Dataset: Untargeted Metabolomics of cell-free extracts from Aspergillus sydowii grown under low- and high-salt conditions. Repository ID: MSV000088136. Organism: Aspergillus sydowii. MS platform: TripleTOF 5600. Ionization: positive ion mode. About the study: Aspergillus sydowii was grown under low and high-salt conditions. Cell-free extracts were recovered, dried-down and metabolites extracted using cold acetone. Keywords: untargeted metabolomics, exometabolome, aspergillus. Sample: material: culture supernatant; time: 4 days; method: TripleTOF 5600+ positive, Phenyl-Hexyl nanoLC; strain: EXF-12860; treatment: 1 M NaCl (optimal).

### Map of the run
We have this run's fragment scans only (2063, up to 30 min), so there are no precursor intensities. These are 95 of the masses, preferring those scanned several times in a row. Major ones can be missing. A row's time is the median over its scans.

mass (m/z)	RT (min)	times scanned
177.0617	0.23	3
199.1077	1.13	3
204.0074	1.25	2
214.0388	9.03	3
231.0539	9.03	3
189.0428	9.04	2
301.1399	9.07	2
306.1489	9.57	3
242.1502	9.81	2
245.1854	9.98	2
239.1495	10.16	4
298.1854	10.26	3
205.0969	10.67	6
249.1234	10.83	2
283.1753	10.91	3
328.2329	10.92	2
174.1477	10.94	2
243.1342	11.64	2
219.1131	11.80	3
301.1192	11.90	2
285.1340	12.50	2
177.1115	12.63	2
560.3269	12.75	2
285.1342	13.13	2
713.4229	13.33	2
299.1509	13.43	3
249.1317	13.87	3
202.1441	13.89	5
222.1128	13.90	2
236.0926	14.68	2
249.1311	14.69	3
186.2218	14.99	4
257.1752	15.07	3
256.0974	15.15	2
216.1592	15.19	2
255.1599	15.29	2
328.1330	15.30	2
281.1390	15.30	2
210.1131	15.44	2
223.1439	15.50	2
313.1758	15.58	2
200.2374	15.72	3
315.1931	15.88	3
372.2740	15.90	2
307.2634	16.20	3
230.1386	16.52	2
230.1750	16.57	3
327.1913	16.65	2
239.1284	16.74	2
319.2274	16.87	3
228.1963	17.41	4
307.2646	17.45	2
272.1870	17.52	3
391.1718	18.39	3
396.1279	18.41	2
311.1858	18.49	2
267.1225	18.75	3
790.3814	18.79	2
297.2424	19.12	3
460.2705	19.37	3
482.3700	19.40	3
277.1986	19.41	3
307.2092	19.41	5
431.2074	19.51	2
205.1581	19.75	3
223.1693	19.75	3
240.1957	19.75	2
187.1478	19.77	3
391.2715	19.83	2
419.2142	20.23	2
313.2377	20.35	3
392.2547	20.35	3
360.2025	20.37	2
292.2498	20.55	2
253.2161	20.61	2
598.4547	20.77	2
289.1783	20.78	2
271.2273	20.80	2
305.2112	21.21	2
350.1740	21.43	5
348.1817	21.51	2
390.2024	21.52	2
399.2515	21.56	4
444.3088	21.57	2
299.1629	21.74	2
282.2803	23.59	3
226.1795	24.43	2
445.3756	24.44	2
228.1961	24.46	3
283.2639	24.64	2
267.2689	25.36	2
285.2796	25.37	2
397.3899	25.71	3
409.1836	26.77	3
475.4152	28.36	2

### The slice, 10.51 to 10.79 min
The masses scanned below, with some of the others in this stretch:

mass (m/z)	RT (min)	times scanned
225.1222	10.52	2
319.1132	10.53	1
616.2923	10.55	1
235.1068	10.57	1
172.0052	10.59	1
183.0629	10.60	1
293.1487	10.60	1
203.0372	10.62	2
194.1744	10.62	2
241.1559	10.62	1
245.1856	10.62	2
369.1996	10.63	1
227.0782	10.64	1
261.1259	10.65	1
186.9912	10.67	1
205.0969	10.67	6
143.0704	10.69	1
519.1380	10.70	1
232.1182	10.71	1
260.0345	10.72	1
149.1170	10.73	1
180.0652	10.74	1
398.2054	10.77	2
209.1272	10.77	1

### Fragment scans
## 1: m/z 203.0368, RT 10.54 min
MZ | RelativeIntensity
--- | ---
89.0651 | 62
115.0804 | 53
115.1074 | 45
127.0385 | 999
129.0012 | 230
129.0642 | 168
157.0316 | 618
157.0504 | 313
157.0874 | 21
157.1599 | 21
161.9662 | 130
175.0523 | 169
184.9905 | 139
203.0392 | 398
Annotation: Mass differences fit CH2O2 to 157.0316. Tentative formulas, best first: C8H11O4S+, score 0.64. Top candidate: [M+H]+ of C8H10O4S. If C8H11O4S+: assigned ions: 157.0504 C7H9O4+, 157.0316 C7H9O2S+, 129.0012 C5H5O2S+, 127.0385 C6H7O3+.

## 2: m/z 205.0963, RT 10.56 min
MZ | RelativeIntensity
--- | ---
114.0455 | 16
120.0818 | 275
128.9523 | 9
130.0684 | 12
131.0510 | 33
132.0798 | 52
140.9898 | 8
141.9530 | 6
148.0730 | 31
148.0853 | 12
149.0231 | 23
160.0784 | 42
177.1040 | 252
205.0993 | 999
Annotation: Tentatively O=C1CNC(=O)C(Cc2ccccc2)N1 or a related isomer (C11H12N2O2, [M+H]+). Estimated probability 0.56. Class: Carboxylic acids and derivatives.
Annotated peaks: m/z 205.0993 C11H13N2O2+ (precursor); m/z 177.1040 C10H13N2O+ loss of CO; m/z 132.0798 C9H10N+ loss of C2H3NO2; m/z 120.0818 C8H10N+ loss of C3H3NO2

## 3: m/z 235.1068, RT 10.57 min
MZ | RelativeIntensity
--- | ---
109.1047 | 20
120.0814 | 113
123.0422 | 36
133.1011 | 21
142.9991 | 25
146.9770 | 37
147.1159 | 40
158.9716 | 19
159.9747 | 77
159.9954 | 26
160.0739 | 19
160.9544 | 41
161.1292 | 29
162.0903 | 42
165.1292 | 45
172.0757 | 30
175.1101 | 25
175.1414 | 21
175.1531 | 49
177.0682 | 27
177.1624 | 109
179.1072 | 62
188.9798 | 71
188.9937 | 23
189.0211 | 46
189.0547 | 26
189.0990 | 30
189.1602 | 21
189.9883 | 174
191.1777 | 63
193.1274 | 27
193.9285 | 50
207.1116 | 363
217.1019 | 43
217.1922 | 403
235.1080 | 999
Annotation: Best ion formula, uncertain: C12H15N2O3+.

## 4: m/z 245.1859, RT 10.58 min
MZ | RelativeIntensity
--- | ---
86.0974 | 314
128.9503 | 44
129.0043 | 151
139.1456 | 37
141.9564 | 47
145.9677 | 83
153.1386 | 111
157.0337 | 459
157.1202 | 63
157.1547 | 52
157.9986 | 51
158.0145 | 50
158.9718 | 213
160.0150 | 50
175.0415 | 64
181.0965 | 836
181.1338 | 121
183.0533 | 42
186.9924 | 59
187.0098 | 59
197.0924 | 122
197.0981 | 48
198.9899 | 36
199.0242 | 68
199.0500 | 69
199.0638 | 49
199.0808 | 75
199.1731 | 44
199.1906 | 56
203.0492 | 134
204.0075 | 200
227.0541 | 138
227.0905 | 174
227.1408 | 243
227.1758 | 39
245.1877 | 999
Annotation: C12H25N2O3+; most likely C12H24N2O3 as [M+H]+. No structure assigned.

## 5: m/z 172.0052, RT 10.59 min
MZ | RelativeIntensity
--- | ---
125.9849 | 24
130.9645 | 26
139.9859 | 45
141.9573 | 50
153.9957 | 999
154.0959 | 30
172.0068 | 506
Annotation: Mass differences fit H2O to 153.9957. Tentative formulas, best first: C6H6NO3S+, score 0.57. Top candidate: [M+H]+ of C6H5NO3S.

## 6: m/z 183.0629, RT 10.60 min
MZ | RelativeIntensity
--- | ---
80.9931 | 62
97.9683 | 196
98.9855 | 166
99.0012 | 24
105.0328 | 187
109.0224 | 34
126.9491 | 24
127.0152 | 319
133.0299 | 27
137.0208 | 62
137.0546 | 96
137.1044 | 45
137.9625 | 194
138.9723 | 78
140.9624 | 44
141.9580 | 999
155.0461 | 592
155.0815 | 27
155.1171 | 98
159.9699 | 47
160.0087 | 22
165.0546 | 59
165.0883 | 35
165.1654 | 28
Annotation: Best ion formula, uncertain: C7H12NaO4+.

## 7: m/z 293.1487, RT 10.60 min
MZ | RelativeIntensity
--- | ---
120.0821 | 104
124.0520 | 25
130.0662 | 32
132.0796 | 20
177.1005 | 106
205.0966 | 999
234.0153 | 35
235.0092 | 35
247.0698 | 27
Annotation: Best ion formula, uncertain: C15H21N2O4+. Estimated probability 0.68.
Annotated peaks: m/z 205.0966 C11H13N2O2+ loss of C4H8O2; m/z 120.0821 C8H10N+

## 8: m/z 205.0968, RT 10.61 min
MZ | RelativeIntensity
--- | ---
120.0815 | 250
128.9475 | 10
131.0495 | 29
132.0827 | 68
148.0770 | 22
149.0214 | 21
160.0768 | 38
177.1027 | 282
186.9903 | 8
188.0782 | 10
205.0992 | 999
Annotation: Best ion formula, uncertain: C11H13N2O2+. Estimated probability 0.86. Class: Carboxylic acids and derivatives.
Annotated peaks: m/z 205.0992 C11H13N2O2+ (precursor); m/z 177.1027 C10H13N2O+ loss of CO; m/z 160.0768 C10H10NO+ loss of CH3NO; m/z 148.0770 C9H10NO+ loss of C2H3NO; m/z 131.0495 C9H7O+ loss of C2H6N2O; m/z 120.0815 C8H10N+ loss of C3H3NO2

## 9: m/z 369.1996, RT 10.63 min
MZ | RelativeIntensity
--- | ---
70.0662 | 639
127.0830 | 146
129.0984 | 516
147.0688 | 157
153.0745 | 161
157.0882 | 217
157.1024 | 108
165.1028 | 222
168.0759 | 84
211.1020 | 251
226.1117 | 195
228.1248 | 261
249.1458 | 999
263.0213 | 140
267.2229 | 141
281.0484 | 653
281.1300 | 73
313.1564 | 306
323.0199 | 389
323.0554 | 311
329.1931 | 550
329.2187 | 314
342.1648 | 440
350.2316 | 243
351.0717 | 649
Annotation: Ion formula C16H30N2NaO6+; adduct and structure open. Another ion of the same compound would help confirm this.

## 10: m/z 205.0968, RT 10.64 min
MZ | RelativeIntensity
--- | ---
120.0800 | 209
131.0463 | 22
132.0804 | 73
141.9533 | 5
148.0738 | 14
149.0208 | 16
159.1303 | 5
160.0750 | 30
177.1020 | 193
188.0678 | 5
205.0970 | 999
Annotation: Best ion formula, uncertain: C11H13N2O2+. Estimated probability 0.86. Class: Carboxylic acids and derivatives.
Annotated peaks: m/z 205.0970 C11H13N2O2+ (precursor); m/z 177.1020 C10H13N2O+ loss of CO; m/z 160.0750 C10H10NO+ loss of CH3NO; m/z 132.0804 C9H10N+ loss of C2H3NO2; m/z 120.0800 C8H10N+ loss of C3H3NO2

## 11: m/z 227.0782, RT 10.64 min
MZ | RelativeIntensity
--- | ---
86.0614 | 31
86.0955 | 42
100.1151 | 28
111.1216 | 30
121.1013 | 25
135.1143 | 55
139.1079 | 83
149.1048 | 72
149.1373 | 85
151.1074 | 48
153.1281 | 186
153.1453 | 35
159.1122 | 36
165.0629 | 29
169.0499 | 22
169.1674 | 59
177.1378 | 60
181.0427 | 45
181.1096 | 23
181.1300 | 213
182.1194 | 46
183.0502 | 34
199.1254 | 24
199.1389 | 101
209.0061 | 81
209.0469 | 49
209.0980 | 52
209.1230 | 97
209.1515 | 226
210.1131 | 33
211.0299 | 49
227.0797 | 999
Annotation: Appears at about the same time as scan 2, and the two masses fit one molecule, C11H12N2O2, as [M+H]+ there and [M+Na]+ here. The ion is then C11H12N2NaO2+.

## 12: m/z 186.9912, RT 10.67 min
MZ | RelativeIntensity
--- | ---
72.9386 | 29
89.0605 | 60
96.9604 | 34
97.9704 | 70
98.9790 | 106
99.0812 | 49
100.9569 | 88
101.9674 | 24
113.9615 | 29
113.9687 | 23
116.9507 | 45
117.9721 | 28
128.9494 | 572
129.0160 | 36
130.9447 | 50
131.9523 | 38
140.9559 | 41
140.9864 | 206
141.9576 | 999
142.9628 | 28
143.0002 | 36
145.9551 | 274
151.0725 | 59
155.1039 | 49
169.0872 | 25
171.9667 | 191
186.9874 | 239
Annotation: Reads as inorganic or metal-containing ion. Estimated probability 0.80.

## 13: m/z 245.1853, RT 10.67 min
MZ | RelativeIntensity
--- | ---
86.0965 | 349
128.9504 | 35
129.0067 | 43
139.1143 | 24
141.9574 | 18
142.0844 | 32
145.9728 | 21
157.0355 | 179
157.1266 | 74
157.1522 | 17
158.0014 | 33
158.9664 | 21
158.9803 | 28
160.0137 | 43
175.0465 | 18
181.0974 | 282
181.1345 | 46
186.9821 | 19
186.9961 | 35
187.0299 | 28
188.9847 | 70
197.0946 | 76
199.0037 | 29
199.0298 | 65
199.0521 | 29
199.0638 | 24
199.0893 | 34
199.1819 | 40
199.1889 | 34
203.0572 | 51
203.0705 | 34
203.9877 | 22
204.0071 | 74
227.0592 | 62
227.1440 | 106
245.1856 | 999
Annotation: C12H25N2O3+; most likely C12H24N2O3 as [M+H]+. No structure assigned.

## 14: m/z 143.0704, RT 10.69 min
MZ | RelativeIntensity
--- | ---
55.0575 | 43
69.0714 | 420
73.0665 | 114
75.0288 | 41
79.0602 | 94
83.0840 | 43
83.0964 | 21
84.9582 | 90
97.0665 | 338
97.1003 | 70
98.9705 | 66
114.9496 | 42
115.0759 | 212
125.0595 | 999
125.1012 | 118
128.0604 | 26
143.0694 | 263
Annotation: Best ion formula, uncertain: C7H11O3+. This spectrum alone may not be enough to confirm it. Estimated probability 0.54.
Annotated peaks: m/z 143.0694 C7H11O3+ (precursor); m/z 125.0595 C7H9O2+ loss of H2O; m/z 115.0759 C6H11O2+ loss of CO

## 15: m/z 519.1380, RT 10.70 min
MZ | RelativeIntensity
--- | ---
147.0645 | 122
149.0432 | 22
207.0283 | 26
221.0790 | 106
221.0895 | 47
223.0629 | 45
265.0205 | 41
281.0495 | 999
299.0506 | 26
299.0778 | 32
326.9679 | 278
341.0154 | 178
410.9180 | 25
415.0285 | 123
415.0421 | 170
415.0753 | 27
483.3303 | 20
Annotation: Reads as siloxane background ion. Estimated probability 0.95.

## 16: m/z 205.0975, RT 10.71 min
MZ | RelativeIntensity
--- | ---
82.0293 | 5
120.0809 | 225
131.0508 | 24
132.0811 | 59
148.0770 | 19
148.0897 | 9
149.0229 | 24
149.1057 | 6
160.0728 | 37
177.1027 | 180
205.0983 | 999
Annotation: Tentatively O=C1CNC(=O)C(Cc2ccccc2)N1 or a related isomer (C11H12N2O2, [M+H]+). Estimated probability 0.56. Class: Carboxylic acids and derivatives.
Annotated peaks: m/z 205.0983 C11H13N2O2+ (precursor); m/z 177.1027 C10H13N2O+ loss of CO; m/z 148.0770 C9H10NO+ loss of C2H3NO; m/z 132.0811 C9H10N+ loss of C2H3NO2; m/z 120.0809 C8H10N+ loss of C3H3NO2

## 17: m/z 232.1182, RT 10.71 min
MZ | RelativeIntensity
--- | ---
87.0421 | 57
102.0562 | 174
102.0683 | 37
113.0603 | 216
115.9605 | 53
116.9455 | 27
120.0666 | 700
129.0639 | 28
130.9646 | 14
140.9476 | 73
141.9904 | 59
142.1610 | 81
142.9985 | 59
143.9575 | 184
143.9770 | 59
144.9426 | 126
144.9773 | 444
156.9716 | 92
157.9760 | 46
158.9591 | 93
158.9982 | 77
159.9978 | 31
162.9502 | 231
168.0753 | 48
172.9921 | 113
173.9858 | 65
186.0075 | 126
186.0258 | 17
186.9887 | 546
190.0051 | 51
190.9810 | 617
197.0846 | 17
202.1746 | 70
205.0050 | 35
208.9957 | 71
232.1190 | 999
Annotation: Best ion formula, uncertain: C10H18NO5+.

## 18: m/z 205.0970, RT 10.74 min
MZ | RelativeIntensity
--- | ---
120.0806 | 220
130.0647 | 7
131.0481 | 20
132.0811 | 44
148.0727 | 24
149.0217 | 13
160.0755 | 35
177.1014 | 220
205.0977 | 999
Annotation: C11H13N2O2+; most likely C11H12N2O2 as [M+H]+. No structure assigned. Estimated probability 0.86. Class: Carboxylic acids and derivatives.
Annotated peaks: m/z 205.0977 C11H13N2O2+ (precursor); m/z 177.1014 C10H13N2O+ loss of CO; m/z 160.0755 C10H10NO+ loss of CH3NO; m/z 132.0811 C9H10N+ loss of C2H3NO2; m/z 131.0481 C9H7O+ loss of C2H6N2O; m/z 120.0806 C8H10N+ loss of C3H3NO2
Possible structures for C11H12N2O2 [M+H]+ (probability): O=C1CNC(=O)C(Cc2ccccc2)N1, p=8%; N-(2-oxo-4-phenylpyrrolidin-3-yl)formamide, O=CNC1C(=O)NCC1c1ccccc1, p=3%; other, p=89%

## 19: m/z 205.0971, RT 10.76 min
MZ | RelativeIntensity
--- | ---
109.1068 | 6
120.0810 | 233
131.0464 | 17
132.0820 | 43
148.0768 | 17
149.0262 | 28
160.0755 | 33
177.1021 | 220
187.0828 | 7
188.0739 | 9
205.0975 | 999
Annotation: C11H13N2O2+; most likely C11H12N2O2 as [M+H]+. No structure assigned. Estimated probability 0.86. Class: Carboxylic acids and derivatives.
Annotated peaks: m/z 205.0975 C11H13N2O2+ (precursor); m/z 177.1021 C10H13N2O+ loss of CO; m/z 160.0755 C10H10NO+ loss of CH3NO; m/z 148.0768 C9H10NO+ loss of C2H3NO; m/z 132.0820 C9H10N+ loss of C2H3NO2; m/z 120.0810 C8H10N+ loss of C3H3NO2
Possible structures for C11H12N2O2 [M+H]+ (probability): O=C1CNC(=O)C(Cc2ccccc2)N1, p=8%; N-(2-oxo-4-phenylpyrrolidin-3-yl)formamide, O=CNC1C(=O)NCC1c1ccccc1, p=3%; other, p=89%

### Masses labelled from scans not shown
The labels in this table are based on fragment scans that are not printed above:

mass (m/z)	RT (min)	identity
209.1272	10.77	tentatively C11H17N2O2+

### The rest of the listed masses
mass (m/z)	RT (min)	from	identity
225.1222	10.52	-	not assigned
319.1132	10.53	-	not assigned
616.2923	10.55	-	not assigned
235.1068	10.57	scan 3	tentatively C12H15N2O3+
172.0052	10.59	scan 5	not assigned
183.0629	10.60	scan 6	tentatively C7H12NaO4+
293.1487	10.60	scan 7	tentatively C15H21N2O4+
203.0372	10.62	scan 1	not assigned
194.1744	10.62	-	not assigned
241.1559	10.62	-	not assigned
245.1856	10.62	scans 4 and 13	probably C12H24N2O3 [M+H]+
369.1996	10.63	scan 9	probably C16H30N2NaO6+
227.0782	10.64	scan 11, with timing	probably [M+Na]+ of the molecule that gives 205.0969 (tentatively O=C1CNC(=O)C(Cc2ccccc2)N1 or an isomer)
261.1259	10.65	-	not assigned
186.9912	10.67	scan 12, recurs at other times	probably an inorganic or metal-containing ion (perhaps background, or a peak's tail)
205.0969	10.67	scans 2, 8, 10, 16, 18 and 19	tentatively O=C1CNC(=O)C(Cc2ccccc2)N1 or an isomer, C11H12N2O2 [M+H]+
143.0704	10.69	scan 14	tentatively C7H11O3+
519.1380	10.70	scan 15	probably a siloxane background ion
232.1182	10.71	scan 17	tentatively C10H18NO5+
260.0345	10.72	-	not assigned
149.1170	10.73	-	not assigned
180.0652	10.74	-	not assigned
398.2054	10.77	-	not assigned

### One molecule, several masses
- At 10.67 min, 2 masses probably come from one molecule, tentatively O=C1CNC(=O)C(Cc2ccccc2)N1 or an isomer (C11H12N2O2): 205.0969 [M+H]+ and 227.0782 [M+Na]+.